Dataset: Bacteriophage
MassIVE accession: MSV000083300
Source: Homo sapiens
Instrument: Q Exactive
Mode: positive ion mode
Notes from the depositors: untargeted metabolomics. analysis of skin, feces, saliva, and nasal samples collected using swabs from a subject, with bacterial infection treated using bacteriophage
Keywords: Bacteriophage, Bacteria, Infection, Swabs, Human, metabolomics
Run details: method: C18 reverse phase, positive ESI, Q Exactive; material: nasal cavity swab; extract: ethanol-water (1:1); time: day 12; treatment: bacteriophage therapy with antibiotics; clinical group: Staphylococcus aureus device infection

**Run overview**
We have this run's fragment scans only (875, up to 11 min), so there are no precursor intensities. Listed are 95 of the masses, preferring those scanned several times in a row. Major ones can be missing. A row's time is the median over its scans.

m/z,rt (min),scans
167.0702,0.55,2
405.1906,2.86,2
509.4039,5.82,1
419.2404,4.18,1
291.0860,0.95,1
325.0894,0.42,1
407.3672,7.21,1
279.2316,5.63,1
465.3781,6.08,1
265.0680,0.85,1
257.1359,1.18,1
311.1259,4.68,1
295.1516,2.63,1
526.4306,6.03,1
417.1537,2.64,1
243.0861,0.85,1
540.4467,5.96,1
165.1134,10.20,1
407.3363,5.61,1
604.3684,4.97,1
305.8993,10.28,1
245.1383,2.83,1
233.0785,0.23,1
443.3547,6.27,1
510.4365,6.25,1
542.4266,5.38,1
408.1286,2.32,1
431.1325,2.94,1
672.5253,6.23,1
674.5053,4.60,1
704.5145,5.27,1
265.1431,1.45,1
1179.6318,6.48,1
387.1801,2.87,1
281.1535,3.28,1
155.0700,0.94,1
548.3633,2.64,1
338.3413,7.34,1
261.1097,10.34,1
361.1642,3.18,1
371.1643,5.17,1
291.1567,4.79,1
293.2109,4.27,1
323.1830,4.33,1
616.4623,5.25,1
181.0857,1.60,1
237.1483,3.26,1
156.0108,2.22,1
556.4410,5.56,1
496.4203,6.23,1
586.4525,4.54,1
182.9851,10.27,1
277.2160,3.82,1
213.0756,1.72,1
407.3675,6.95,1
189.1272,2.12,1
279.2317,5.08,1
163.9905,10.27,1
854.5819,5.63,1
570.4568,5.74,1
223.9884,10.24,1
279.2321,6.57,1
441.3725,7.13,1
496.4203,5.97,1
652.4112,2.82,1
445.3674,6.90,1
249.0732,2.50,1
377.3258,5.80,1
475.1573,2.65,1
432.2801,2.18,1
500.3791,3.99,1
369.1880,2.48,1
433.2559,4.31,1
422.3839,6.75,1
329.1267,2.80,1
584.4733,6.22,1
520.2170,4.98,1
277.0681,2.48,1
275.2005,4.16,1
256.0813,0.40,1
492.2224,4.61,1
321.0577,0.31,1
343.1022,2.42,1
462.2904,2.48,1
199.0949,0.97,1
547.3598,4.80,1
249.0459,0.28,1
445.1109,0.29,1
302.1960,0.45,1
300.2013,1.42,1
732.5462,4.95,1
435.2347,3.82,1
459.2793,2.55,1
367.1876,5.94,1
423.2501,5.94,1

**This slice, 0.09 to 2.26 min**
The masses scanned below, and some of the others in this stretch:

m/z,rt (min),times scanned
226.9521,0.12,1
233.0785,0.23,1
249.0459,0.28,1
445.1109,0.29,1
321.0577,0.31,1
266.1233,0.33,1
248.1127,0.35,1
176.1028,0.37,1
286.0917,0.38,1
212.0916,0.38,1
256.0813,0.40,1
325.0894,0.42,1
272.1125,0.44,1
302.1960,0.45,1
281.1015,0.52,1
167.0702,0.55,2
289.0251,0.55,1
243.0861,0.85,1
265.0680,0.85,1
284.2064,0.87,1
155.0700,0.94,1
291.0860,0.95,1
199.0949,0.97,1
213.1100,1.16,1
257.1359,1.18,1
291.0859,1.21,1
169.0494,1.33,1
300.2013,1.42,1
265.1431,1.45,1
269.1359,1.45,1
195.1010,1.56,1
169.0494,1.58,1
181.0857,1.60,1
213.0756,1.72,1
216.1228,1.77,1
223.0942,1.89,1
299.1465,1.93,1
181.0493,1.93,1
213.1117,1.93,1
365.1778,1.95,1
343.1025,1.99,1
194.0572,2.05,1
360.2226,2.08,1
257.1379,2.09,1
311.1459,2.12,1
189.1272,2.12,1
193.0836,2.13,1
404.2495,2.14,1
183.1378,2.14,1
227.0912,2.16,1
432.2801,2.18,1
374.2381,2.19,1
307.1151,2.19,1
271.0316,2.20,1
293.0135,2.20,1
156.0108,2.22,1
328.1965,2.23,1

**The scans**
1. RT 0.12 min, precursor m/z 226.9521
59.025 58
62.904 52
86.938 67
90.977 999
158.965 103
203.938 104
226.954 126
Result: Reads as salt cluster ion. Confidence 0.65.

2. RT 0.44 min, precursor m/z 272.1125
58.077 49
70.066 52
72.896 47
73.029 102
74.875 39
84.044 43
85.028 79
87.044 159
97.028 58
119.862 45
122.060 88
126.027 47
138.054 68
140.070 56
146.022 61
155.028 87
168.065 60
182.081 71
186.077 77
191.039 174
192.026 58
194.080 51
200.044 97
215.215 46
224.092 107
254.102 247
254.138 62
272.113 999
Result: Best ion formula, uncertain: C12H18NO6+. Confidence 0.59.
Peak assignments:
  272.113: precursor
  254.102: C12H16NO5+ (loss of H2O)
  224.092: C11H14NO4+ (loss of CH4O2)
  186.077: C8H12NO4+ (loss of C4H6O2)
  182.081: C9H12NO3+ (loss of C3H6O3)
  168.065: C8H10NO3+ (loss of C4H8O3)
  140.070: C7H10NO2+ (loss of C5H8O4)
  138.054: C7H8NO2+ (loss of C5H10O4)
  122.060: C7H8NO+ (loss of C5H10O5)
  97.028: C5H5O2+ (loss of C7H13NO4)
  87.044: C4H7O2+ (loss of C8H11NO4)
  85.028: C4H5O2+ (loss of C8H13NO4)
  84.044: C4H6NO+ (loss of C8H12O5)
  73.029: C3H5O2+ (loss of C9H13NO4)
  70.066: C4H8N+

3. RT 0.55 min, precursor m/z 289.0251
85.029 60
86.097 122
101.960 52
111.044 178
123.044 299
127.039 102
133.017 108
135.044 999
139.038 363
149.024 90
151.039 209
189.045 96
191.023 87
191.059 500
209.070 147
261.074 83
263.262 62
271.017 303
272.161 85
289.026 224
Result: Small ions: 123.044 C7H7O2+, 86.097 C5H12N+, 85.029 C4H5O2+. Formula: undetermined. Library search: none.

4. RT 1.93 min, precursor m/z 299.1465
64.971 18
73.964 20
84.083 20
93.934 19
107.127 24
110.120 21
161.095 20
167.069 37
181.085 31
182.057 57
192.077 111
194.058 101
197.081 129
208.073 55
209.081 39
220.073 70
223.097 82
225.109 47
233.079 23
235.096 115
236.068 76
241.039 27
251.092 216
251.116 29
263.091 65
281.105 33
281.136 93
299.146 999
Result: Best ion formula, uncertain: C13H24NaO6+. This scan alone may not settle the call.

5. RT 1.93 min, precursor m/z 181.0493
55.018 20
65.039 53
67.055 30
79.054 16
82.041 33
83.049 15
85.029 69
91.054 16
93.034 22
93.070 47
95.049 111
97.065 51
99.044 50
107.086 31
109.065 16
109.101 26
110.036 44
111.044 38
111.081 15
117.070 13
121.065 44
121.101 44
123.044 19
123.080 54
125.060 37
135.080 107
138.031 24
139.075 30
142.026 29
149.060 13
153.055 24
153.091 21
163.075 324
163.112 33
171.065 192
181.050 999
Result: Composition C9H9O4+; not identified further.

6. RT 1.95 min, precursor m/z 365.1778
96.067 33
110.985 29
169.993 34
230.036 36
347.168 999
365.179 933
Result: Losses from the precursor: H2O to 347.168. Candidate ion formulas, none certain: C20H29O4S+ 0.31. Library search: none.

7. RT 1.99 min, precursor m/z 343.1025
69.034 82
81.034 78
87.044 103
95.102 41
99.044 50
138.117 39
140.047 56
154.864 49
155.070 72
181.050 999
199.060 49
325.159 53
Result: [M+H-H2O]+ of C15H20O10; a weak lead is COc1cc(C(=O)OCC2OC(O)C(O)C(O)C2O)cc(OC)c1O or something close to it. Confidence 0.55. Class: Tannins.
Peak assignments:
  199.060: C9H11O5+ (loss of C6H8O4)
  181.050: C9H9O4+ (loss of C6H10O5)
  155.070: C8H11O3+ (loss of C7H8O6)
  99.044: C5H7O2+
  87.044: C4H7O2+
  81.034: C5H5O+
  69.034: C4H5O+

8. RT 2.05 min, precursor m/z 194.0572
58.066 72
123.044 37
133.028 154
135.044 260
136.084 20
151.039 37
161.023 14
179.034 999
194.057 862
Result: Likely calcium adduct ion: CaC4H14N2O4+. Confidence 0.63.

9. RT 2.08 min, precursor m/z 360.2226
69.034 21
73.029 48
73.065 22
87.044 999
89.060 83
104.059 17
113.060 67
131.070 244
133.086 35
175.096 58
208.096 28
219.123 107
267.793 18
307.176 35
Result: Small ions: 131.070 C6H11O3+, 113.060 C6H9O2+, 89.060 C4H9O2+, 87.044 C4H7O2+. Formula: undetermined. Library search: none.

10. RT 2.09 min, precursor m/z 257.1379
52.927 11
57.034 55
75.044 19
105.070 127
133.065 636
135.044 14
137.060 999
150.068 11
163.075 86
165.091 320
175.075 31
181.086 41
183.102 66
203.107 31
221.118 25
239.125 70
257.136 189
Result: Tentatively 2-[4-(3-Hydroxypropyl)-2-methoxyphenoxy]-1,3-propanediol, COc1cc(CCCO)ccc1OC(CO)CO (C13H20O5, [M+H]+). Confidence 0.65. Class: Phenol ethers.
Ranked candidates for C13H20O5 [M+H]+:
  2-[4-(3-Hydroxypropyl)-2-methoxyphenoxy]-1,3-propanediol, COc1cc(CCCO)ccc1OC(CO)CO, p=0.65
  none of these, p=0.35
Peak assignments:
  257.136: precursor
  183.102: C10H15O3+ (loss of C3H6O2)
  181.086: C10H13O3+ (loss of C3H8O2)
  165.091: C10H13O2+ (loss of C3H8O3)
  163.075: C10H11O2+
  137.060: C8H9O2+ (loss of C5H12O3)
  133.065: C9H9O+
  105.070: C8H9+ (loss of C5H12O5)
  57.034: C3H5O+

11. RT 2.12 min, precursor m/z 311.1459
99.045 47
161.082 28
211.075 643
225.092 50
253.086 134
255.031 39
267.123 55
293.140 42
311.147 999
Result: Best ion formula, uncertain: C14H24NaO6+. This scan alone may not settle the call.

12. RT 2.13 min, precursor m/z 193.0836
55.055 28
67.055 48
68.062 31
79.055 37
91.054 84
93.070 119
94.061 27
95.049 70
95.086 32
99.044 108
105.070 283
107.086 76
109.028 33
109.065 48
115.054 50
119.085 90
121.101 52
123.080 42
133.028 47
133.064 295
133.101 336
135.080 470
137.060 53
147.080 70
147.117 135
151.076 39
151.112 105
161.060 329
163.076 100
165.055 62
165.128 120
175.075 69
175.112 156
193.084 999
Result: Best ion formula, uncertain: C9H14NaO3+. This scan alone may not settle the call. Confidence 0.71.
Peak assignments:
  193.084: precursor
  151.076: C9H11O2+
  137.060: C8H9O2+
  135.080: C9H11O+
  133.064: C9H9O+
  123.080: C8H11O+ (loss of CH3NaO2)
  119.085: C9H11+
  115.054: C9H7+
  109.065: C7H9O+ (loss of C2H5NaO2)
  109.028: C6H5O2+
  107.086: C8H11+ (loss of CH3NaO3)
  105.070: C8H9+
  99.044: C5H7O2+ (loss of C4H7NaO)
  95.086: C7H11+ (loss of C2H3NaO3)
  95.049: C6H7O+ (loss of C3H7NaO2)
  93.070: C7H9+ (loss of C2H5NaO3)
  91.054: C7H7+
  79.055: C6H7+ (loss of C3H7NaO3)
  67.055: C5H7+ (loss of C4H7NaO3)
  55.055: C4H7+ (loss of C5H7NaO3)

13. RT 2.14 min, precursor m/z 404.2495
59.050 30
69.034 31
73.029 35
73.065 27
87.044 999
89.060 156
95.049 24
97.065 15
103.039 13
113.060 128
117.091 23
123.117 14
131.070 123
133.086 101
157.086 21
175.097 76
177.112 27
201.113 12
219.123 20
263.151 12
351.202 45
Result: Small ions: 133.086 C6H13O3+, 131.070 C6H11O3+, 113.060 C6H9O2+, 89.060 C4H9O2+, 87.044 C4H7O2+. Often a marker: 89.060 (polyethylene glycol unit); isomers are possible. Formula: undetermined. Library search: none.

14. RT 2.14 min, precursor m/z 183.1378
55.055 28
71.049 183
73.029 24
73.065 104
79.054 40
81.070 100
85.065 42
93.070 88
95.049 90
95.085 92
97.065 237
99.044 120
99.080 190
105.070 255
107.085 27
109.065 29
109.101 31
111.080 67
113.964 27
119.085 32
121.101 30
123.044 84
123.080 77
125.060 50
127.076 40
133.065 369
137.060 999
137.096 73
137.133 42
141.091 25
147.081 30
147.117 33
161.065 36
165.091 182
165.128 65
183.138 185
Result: C11H19O2+; most likely C11H18O2 as [M+H]+. No structure assigned. Some main peaks are unassigned, so the spectrum may be mixed.

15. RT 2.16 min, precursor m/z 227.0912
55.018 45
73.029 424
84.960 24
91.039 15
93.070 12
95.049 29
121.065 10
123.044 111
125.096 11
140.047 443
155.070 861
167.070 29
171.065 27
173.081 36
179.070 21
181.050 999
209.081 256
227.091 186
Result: Likely COc1cc(C(=O)CCO)cc(OC)c1O (C11H14O5, [M+H]+). Confidence 0.73. Class: Organooxygen compounds.
Ranked candidates for C11H14O5 [M+H]+:
  COc1cc(C(=O)CCO)cc(OC)c1O, p=0.73
  none of these, p=0.27
Peak assignments:
  227.091: precursor
  209.081: C11H13O4+ (loss of H2O)
  181.050: C9H9O4+ (loss of C2H6O)
  155.070: C8H11O3+ from *c1cc(OC)c(O)c(OC)c1
  140.047: C7H8O3+•
  123.044: C7H7O2+ (loss of C4H8O3)
  73.029: C3H5O2+ (loss of C8H10O3)
  55.018: C3H3O+ (loss of C8H12O4)

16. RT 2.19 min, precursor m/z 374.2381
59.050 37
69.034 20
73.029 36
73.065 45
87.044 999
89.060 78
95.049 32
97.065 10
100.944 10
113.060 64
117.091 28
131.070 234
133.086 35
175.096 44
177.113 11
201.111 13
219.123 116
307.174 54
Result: Best ion formula, uncertain: C15H36NO9+. Confidence 0.66.
Ranked candidates for C15H32O9 [M+NH4]+:
  COC(O)COCCOCCOCCOCCOCCOCCO, p=0.41
  none of these, p=0.59
Peak assignments:
  307.174: C14H27O7+
  175.096: C8H15O4+
  131.070: C6H11O3+
  113.060: C6H9O2+
  89.060: C4H9O2+
  87.044: C4H7O2+
  73.065: C4H9O+

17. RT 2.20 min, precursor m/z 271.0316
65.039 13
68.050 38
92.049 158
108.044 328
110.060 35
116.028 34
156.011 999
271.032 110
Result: [M+H]+ of sulfamethizole (C9H10N4O2S2); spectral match. Cc1nnc(NS(=O)(=O)c2ccc(N)cc2)s1. Belongs to Benzene and substituted derivatives.
Peak assignments:
  271.032: precursor
  156.011: C6H6NO2S+ from *S(=O)(=O)c1ccc(N)cc1
  116.028: C3H6N3S+ (loss of C6H5NO2S)
  110.060: C6H8NO+ (loss of C3H3N3OS2)
  108.044: C6H6NO+ (loss of C3H5N3OS2)
  92.049: C6H6N+ from *c1ccc(N)cc1

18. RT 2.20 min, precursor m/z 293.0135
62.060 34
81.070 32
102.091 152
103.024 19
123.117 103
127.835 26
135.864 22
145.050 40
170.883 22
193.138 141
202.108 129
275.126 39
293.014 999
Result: Appears at about the same time as scan 17, and the two masses fit one molecule, C9H10N4O2S2, as [M+H]+ there and [M+Na]+ here. The ion is then C9H10N4NaO2S2+.

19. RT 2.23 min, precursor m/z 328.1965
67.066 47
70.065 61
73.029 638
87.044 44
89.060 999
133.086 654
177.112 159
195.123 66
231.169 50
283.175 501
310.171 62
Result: Likely O=COCCOCCOCCOCCOCCOCCO (C13H26O8, [M+NH4]+). Confidence 0.75. Class: Carboxylic acids and derivatives.
Ranked candidates for C13H26O8 [M+NH4]+:
  O=COCCOCCOCCOCCOCCOCCO, p=0.75
  none of these, p=0.25
Peak assignments:
  283.175: C12H27O7+ (loss of CH3NO)
  195.123: C8H19O5+ (loss of C5H11NO3)
  177.112: C8H17O4+ from *CCOCCOCCOCCO
  133.086: C6H13O3+ from *CCOCCOCCO
  89.060: C4H9O2+ from *CCOCCO
  87.044: C4H7O2+
  73.029: C3H5O2+

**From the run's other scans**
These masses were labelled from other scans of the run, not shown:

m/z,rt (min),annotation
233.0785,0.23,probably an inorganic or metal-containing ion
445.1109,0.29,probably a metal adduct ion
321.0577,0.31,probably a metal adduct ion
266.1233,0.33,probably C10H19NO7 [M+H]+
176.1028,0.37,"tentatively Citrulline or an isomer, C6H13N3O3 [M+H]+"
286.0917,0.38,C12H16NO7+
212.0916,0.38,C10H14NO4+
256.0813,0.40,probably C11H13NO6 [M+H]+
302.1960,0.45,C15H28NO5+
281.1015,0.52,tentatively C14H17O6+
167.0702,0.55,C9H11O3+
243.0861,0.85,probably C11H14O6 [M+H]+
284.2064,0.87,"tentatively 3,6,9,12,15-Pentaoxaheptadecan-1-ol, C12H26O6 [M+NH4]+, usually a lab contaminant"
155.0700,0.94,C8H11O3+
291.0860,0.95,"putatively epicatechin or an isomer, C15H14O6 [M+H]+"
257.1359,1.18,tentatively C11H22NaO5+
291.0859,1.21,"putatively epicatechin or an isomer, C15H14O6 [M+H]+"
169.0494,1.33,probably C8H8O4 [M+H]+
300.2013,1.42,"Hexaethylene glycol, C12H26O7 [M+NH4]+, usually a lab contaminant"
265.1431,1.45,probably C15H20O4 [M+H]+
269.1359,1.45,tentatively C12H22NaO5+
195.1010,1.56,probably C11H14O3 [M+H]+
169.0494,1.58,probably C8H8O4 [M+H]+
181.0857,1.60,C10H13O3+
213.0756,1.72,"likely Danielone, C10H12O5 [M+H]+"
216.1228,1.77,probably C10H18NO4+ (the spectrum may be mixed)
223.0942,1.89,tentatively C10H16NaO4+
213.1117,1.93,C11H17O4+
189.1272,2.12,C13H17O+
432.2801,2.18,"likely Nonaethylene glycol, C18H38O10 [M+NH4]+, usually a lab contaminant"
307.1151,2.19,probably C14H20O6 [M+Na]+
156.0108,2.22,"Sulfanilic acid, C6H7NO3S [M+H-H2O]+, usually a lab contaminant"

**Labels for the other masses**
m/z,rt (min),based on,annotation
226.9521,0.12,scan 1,probably a salt cluster ion
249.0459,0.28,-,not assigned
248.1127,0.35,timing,probably [M+H-H2O]+ of the molecule that gives 266.1233 (C10H19NO7)
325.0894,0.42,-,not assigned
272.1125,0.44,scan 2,tentatively C12H18NO6+
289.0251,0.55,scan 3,not assigned
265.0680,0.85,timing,probably [M+Na]+ of the molecule that gives 243.0861 (C11H14O6)
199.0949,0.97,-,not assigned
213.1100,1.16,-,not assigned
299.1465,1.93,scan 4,tentatively C13H24NaO6+
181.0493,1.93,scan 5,probably C9H9O4+
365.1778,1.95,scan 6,not assigned
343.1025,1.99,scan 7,"tentatively COc1cc(C(=O)OCC2OC(O)C(O)C(O)C2O)cc(OC)c1O or an isomer, C15H20O10 [M+H-H2O]+"
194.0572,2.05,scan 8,probably a calcium adduct ion
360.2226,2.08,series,"likely an ethoxylated polymer, in a series with steps of C2H4O"
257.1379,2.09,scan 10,"tentatively 2-[4-(3-Hydroxypropyl)-2-methoxyphenoxy]-1,3-propanediol, C13H20O5 [M+H]+"
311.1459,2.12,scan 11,tentatively C14H24NaO6+
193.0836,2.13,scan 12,tentatively C9H14NaO3+
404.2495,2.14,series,"likely an ethoxylated polymer, in a series with steps of C2H4O"
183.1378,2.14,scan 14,probably C11H18O2 [M+H]+ (the spectrum may be mixed)
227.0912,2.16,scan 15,"likely COc1cc(C(=O)CCO)cc(OC)c1O, C11H14O5 [M+H]+"
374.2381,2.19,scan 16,"tentatively C15H36NO9+, in a PEG-type series, so probably a contaminant"
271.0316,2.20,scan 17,"putatively sulfamethizole, C9H10N4O2S2 [M+H]+, often an added standard"
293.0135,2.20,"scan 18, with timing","probably [M+Na]+ of the molecule that gives 271.0316 (putatively sulfamethizole), often an added standard"
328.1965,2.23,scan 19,"likely O=COCCOCCOCCOCCOCCOCCO, C13H26O8 [M+NH4]+, usually a lab contaminant"

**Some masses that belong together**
- At 0.33 min, 2 masses probably come from one molecule, C10H19NO7: 266.1233 [M+H]+ and 248.1127 [M+H-H2O]+.
- At 0.85 min, 2 masses probably come from one molecule, C11H14O6: 243.0861 [M+H]+ and 265.0680 [M+Na]+.
- At 2.20 min, 2 masses probably come from one molecule, putatively sulfamethizole (C9H10N4O2S2), often an added standard: 271.0316 [M+H]+ and 293.0135 [M+Na]+.